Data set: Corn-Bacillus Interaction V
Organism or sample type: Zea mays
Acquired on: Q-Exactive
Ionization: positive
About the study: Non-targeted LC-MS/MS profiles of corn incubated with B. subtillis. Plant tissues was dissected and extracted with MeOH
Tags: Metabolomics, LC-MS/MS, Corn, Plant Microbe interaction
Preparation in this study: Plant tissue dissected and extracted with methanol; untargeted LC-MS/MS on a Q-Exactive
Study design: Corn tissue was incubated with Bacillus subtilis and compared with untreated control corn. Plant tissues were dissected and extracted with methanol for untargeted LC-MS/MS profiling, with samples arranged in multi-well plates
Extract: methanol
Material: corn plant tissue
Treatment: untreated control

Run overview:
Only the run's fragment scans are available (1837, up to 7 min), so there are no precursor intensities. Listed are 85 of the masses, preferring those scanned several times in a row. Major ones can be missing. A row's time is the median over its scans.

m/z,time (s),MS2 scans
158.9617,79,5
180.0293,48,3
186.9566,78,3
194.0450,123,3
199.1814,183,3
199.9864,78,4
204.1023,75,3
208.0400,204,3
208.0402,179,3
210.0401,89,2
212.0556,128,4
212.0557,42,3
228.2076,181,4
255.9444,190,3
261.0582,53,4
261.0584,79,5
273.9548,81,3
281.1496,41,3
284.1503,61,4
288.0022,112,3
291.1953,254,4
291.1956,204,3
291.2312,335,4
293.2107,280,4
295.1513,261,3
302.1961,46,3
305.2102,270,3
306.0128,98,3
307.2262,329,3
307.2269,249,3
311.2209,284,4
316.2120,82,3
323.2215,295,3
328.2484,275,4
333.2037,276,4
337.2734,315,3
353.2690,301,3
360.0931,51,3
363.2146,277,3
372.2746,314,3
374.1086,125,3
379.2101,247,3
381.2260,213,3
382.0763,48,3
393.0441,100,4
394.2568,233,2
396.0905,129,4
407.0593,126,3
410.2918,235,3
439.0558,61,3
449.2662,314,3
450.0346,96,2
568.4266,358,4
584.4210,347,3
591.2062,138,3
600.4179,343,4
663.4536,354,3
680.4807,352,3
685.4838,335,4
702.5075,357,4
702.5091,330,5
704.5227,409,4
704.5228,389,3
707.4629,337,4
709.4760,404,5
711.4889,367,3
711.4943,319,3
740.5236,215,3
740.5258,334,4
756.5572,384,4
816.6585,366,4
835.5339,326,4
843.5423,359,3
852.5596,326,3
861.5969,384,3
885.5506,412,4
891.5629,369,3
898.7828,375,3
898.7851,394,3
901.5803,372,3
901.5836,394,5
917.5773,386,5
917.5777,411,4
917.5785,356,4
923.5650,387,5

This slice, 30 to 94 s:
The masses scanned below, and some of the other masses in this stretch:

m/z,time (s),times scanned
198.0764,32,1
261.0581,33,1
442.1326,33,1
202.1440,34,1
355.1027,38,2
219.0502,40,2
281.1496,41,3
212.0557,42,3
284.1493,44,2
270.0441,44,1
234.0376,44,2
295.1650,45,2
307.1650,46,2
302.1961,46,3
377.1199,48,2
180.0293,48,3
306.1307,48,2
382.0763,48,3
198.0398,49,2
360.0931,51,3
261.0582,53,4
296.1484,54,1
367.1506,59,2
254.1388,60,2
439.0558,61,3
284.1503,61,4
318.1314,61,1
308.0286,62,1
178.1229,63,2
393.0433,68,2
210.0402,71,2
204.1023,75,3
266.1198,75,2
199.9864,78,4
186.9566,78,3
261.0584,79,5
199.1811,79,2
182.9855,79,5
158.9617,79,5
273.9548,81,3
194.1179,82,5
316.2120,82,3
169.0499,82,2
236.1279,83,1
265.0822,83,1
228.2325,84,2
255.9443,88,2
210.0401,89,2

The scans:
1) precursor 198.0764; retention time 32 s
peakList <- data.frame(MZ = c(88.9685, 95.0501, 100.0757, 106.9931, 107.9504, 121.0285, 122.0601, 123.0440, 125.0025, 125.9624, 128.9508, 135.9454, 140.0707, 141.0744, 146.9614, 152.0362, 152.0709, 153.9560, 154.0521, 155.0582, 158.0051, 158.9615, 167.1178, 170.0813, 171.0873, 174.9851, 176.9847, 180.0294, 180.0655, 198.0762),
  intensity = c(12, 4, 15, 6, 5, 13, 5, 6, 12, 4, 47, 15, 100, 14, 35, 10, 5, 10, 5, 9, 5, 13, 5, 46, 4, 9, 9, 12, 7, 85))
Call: Best ion formula, uncertain: C9H12NO4+. The call may need more than this one scan. Confidence 0.75.
Fragment ions:
- 95.0501 C6H7O+
- 100.0757 C5H10NO+ (loss of C4H2O3)
- 121.0285 C7H5O2+ (loss of C2H7NO2)
- 122.0601 C7H8NO+ (loss of C2H4O3)
- 123.0440 C7H7O2+ (loss of C2H5NO2)
- 140.0707 C7H10NO2+ (loss of C2H2O2)
- 152.0709 C8H10NO2+ (loss of CH2O2)
- 170.0813 C8H12NO3+ (loss of CO)
- 180.0655 C9H10NO3+ (loss of H2O)
- 198.0762 C9H12NO4+ precursor
Chance of each structure for C9H11NO4 [M+H]+:
- 2-hydroxy-N-(2-hydroxy-4-methoxyphenyl)acetamide, COc1ccc(NC(=O)CO)c(O)c1 0.11
- none of these 0.89

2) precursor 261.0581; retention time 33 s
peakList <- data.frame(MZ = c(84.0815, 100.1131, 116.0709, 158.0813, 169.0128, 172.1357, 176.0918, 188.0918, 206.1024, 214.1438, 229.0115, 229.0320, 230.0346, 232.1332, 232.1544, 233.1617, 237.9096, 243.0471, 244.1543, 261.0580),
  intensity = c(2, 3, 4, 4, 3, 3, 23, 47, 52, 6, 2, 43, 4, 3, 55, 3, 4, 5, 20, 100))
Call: C8H14NaO8+; most likely C8H14O8 as [M+Na]+. No structure assigned. Some main peaks are unassigned, so the spectrum may be mixed.

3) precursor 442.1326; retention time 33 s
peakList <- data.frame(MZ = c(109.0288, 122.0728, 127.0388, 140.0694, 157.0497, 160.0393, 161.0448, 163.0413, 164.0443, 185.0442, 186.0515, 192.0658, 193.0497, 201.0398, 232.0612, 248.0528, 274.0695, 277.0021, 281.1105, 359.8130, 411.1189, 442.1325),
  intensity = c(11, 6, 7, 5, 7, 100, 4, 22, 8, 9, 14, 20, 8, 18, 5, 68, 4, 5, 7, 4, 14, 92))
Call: Fragments with one fitting formula: 109.0288 C6H5O2+. Formula candidates: C19H24NO11+ 0.36. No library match.

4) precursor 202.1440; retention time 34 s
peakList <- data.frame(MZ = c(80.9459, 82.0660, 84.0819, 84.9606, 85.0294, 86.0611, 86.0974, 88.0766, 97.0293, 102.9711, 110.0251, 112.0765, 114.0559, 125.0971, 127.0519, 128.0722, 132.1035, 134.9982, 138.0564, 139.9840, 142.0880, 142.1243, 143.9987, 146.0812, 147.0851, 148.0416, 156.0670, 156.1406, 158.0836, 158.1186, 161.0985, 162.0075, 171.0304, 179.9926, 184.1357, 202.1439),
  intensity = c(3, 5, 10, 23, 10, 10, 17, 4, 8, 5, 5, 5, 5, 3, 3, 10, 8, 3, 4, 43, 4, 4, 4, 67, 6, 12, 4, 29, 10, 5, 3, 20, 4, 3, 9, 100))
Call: Ion formula C10H20NO3+; adduct and structure open. A better scan would help confirm this.

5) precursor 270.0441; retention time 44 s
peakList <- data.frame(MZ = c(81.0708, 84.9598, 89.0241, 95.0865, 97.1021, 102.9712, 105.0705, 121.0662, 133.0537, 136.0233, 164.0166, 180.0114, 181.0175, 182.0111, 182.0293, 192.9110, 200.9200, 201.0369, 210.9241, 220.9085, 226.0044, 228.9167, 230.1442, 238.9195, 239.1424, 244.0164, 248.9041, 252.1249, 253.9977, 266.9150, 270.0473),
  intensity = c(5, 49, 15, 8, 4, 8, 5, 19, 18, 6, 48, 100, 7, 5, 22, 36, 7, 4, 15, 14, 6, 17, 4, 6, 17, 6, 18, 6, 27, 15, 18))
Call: Probably not a sample metabolite as such: calcium adduct ion, CaC5H16N3O5S+. Confidence 0.58.

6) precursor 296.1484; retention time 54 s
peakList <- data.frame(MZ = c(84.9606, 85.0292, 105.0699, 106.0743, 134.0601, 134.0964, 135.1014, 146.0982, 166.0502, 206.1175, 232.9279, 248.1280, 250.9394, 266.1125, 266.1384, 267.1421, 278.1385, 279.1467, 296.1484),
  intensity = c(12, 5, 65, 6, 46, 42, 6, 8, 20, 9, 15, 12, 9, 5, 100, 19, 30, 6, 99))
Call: Best ion formula, uncertain: C15H22NO5+. A better scan would help confirm this. Confidence 0.75.
Fragment ions:
- 85.0292 C4H5O2+
- 105.0699 C8H9+
- 134.0601 C8H8NO+
- 134.0964 C9H12N+
- 166.0502 C8H8NO3+
- 206.1175 C12H16NO2+ (loss of C3H6O3)
- 248.1280 C14H18NO3+ (loss of CH4O2)
- 266.1384 C14H20NO4+ (loss of CH2O)
- 278.1385 C15H20NO4+ (loss of H2O)
- 296.1484 C15H22NO5+ precursor

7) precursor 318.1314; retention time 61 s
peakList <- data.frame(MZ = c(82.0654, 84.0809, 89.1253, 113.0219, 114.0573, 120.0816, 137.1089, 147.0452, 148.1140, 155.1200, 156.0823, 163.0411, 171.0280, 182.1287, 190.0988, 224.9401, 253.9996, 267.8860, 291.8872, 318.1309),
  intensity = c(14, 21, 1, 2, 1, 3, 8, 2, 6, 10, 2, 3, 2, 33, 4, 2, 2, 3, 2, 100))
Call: Best ion formula, uncertain: C15H21NNaO5+. Another ion of the same compound would help confirm this.

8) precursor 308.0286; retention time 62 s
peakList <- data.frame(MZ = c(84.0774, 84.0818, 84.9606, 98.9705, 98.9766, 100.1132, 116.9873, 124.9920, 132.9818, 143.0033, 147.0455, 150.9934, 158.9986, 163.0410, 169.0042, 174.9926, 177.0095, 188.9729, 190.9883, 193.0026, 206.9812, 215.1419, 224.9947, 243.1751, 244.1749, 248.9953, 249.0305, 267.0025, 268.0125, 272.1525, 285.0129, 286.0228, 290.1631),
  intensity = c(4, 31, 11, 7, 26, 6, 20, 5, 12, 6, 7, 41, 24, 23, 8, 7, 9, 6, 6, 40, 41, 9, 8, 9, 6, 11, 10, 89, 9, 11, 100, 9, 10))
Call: Fragments with one fitting formula: 100.1132 C6H14N+, 84.0818 C5H10N+. Formula: undetermined. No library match.

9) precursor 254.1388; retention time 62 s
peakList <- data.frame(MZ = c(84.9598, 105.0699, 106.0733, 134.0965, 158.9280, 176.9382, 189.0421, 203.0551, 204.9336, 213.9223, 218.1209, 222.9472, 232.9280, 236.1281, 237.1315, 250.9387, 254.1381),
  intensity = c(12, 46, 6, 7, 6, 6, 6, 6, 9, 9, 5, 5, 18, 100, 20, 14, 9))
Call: C13H20NO4+; most likely C13H19NO4 as [M+H]+. No structure assigned. Confidence 0.89.
Fragment ions:
- 105.0699 C8H9+
- 134.0965 C9H12N+
- 236.1281 C13H18NO3+ (loss of H2O)
- 254.1381 C13H20NO4+ precursor

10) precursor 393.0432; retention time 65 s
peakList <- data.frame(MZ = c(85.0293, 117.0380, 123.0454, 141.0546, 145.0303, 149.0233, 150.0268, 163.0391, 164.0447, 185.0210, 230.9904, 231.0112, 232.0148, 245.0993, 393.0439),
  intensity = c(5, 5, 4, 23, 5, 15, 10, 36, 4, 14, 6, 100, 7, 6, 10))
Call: [M+Na]+ of C15H14O11; best candidate, uncertain: 2-O-Caffeoylhydroxycitric acid, O=C(O)CC(O)(C(=O)O)C(OC(=O)C=Cc1ccc(O)c(O)c1)C(=O)O. Confidence 0.57.
Fragment ions:
- 85.0293 C4H5O2+
- 141.0546 C7H9O3+
- 149.0233 C8H5O3+
- 163.0391 C9H7O3+
- 185.0210 C9H6NaO3+
- 231.0112 C6H8NaO8+
- 393.0439 C15H14NaO11+ precursor
Chance of each structure for C15H14O11 [M+Na]+:
- 2-O-Caffeoylhydroxycitric acid, O=C(O)CC(O)(C(=O)O)C(OC(=O)C=Cc1ccc(O)c(O)c1)C(=O)O 0.57
- none of these 0.43

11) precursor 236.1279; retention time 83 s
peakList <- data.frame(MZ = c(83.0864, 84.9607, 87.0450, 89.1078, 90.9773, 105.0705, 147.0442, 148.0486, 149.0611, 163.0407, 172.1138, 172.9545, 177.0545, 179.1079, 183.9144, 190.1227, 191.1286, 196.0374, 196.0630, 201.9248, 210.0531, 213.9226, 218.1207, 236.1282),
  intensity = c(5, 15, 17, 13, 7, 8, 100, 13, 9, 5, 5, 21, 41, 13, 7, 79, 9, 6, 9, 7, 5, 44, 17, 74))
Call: C13H18NO3+; most likely C13H17NO3 as [M+H]+. No structure assigned. Confidence 0.82.
Fragment ions:
- 83.0864 C6H11+
- 87.0450 C4H7O2+
- 105.0705 C8H9+
- 147.0442 C9H7O2+ (loss of C4H11NO)
- 177.0545 C10H9O3+ (loss of C3H9N)
- 179.1079 C11H15O2+ (loss of C2H3NO)
- 190.1227 C12H16NO+ (loss of CH2O2)
- 236.1282 C13H18NO3+ precursor

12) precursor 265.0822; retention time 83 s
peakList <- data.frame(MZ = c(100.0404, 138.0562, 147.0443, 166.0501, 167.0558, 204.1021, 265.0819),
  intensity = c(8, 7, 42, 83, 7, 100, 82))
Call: C12H13N2O5+; most likely C12H12N2O5 as [M+H]+. No structure assigned. A better scan would help confirm this. Confidence 0.78.
Fragment ions:
- 100.0404 C4H6NO2+
- 147.0443 C9H7O2+
- 166.0501 C8H8NO3+ (loss of C4H5NO2)
- 265.0819 C12H13N2O5+ precursor

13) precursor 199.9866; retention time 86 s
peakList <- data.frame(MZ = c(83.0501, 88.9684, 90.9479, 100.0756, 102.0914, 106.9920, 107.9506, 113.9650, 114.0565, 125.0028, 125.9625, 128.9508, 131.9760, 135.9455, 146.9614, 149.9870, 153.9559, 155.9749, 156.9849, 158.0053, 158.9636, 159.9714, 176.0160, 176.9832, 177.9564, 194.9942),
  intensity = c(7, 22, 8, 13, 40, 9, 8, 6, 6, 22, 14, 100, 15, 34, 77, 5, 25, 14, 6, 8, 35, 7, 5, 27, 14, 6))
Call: Likely inorganic or metal-containing ion. Confidence 0.80.

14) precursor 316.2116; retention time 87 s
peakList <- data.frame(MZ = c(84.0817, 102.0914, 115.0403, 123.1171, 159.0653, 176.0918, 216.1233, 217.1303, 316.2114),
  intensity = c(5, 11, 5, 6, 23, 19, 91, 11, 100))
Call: [M+H]+ of C16H29NO5; best candidate, uncertain: COC(=O)CCC(=O)OCCN1C(C)(C)CC(O)CC1(C)C. Confidence 0.66.
Fragment ions:
- 84.0817 C5H10N+
- 102.0914 C5H12NO+
- 123.1171 C9H15+
- 159.0653 C7H11O4+
- 176.0918 C7H14NO4+
- 216.1233 C10H18NO4+
- 316.2114 C16H30NO5+ precursor
Chance of each structure for C16H29NO5 [M+H]+:
- COC(=O)CCC(=O)OCCN1C(C)(C)CC(O)CC1(C)C 0.66
- C=C(CC(=O)OC)OOCCN1C(C)(C)CC(O)CC1(C)C 0.06
- COC(=O)CCC(=O)OCCN1C(C)(C)CCC(O)C1(C)C 0.03
- none of these 0.25

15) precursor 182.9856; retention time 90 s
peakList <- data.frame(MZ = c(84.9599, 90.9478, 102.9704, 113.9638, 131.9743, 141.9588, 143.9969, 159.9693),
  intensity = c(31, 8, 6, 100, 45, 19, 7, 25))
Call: Likely inorganic or metal-containing ion. Confidence 0.80.

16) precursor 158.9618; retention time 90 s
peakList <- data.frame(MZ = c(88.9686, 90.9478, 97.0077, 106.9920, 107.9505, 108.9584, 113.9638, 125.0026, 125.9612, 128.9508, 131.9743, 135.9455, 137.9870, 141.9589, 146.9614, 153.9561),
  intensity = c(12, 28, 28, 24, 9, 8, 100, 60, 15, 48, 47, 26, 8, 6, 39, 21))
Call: Likely salt cluster ion. Confidence 0.80.

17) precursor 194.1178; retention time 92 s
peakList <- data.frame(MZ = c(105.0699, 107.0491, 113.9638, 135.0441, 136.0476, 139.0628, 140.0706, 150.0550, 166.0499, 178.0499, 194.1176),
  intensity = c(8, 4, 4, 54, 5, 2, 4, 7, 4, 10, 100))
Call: C11H16NO2+; most likely C11H15NO2 as [M+H]+. No structure assigned. Confidence 0.72.
Fragment ions:
- 105.0699 C8H9+ (loss of C3H7NO2)
- 107.0491 C7H7O+ (loss of C4H9NO)
- 135.0441 C8H7O2+ (loss of C3H9N)
- 140.0706 C7H10NO2+ (loss of C4H6)
- 150.0550 C8H8NO2+ (loss of C3H8)
- 194.1176 C11H16NO2+ precursor

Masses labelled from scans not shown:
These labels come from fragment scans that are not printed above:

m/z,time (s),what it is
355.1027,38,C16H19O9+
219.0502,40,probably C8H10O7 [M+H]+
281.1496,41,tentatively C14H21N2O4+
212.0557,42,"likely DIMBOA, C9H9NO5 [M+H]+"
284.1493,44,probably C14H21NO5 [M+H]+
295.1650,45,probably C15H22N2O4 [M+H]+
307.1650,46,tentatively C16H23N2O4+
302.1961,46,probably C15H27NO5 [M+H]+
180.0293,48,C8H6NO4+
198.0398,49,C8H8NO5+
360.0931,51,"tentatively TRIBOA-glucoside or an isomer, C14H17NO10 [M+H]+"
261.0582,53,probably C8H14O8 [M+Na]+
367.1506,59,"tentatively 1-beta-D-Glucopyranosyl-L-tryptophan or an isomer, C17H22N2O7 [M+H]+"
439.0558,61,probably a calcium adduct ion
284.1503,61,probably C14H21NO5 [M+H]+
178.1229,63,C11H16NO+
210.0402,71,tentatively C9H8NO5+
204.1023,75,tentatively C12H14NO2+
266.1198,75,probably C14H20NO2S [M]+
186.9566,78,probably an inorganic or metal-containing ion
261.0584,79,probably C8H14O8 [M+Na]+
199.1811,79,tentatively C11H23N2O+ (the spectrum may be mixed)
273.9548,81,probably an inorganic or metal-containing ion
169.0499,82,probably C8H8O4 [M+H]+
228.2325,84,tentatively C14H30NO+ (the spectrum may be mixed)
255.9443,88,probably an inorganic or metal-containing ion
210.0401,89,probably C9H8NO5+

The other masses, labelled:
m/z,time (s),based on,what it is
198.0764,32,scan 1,tentatively C9H12NO4+
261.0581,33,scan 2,probably C8H14O8 [M+Na]+ (the spectrum may be mixed)
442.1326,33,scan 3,no label
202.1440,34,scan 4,probably C10H20NO3+
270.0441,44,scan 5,probably a calcium adduct ion
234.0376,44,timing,probably [M+Na]+ of the molecule that gives 212.0557 (likely DIMBOA)
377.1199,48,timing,probably [M+NH4]+ of the molecule that gives 360.0931 (tentatively TRIBOA-glucoside or an isomer)
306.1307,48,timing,probably [M+Na]+ of the molecule that gives 284.1493 (C14H21NO5)
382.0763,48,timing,probably [M+Na]+ of the molecule that gives 360.0931 (tentatively TRIBOA-glucoside or an isomer)
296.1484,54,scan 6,tentatively C15H22NO5+
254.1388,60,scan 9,probably C13H19NO4 [M+H]+
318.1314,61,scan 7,tentatively C15H21NNaO5+
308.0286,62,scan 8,no label
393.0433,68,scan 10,"tentatively 2-O-Caffeoylhydroxycitric acid, C15H14O11 [M+Na]+"
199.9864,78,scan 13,probably an inorganic or metal-containing ion
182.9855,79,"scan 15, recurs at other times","probably an inorganic or metal-containing ion (perhaps background, or a peak's tail)"
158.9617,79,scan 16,probably a salt cluster ion
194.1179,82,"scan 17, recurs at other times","probably C11H15NO2 [M+H]+ (perhaps background, or a peak's tail)"
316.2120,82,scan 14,"tentatively COC(=O)CCC(=O)OCCN1C(C)(C)CC(O)CC1(C)C, C16H29NO5 [M+H]+, usually a lab contaminant"
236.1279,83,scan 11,probably C13H17NO3 [M+H]+
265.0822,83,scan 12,probably C12H12N2O5 [M+H]+

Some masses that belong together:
- At 42 s, 2 masses probably come from one molecule, likely DIMBOA (C9H9NO5): 212.0557 [M+H]+ and 234.0376 [M+Na]+.
- At 44 s, 2 masses probably come from one molecule, C14H21NO5: 284.1493 [M+H]+ and 306.1307 [M+Na]+.
- At 51 s, 3 masses probably come from one molecule, tentatively TRIBOA-glucoside or an isomer (C14H17NO10): 360.0931 [M+H]+, 382.0763 [M+Na]+ and 377.1199 [M+NH4]+.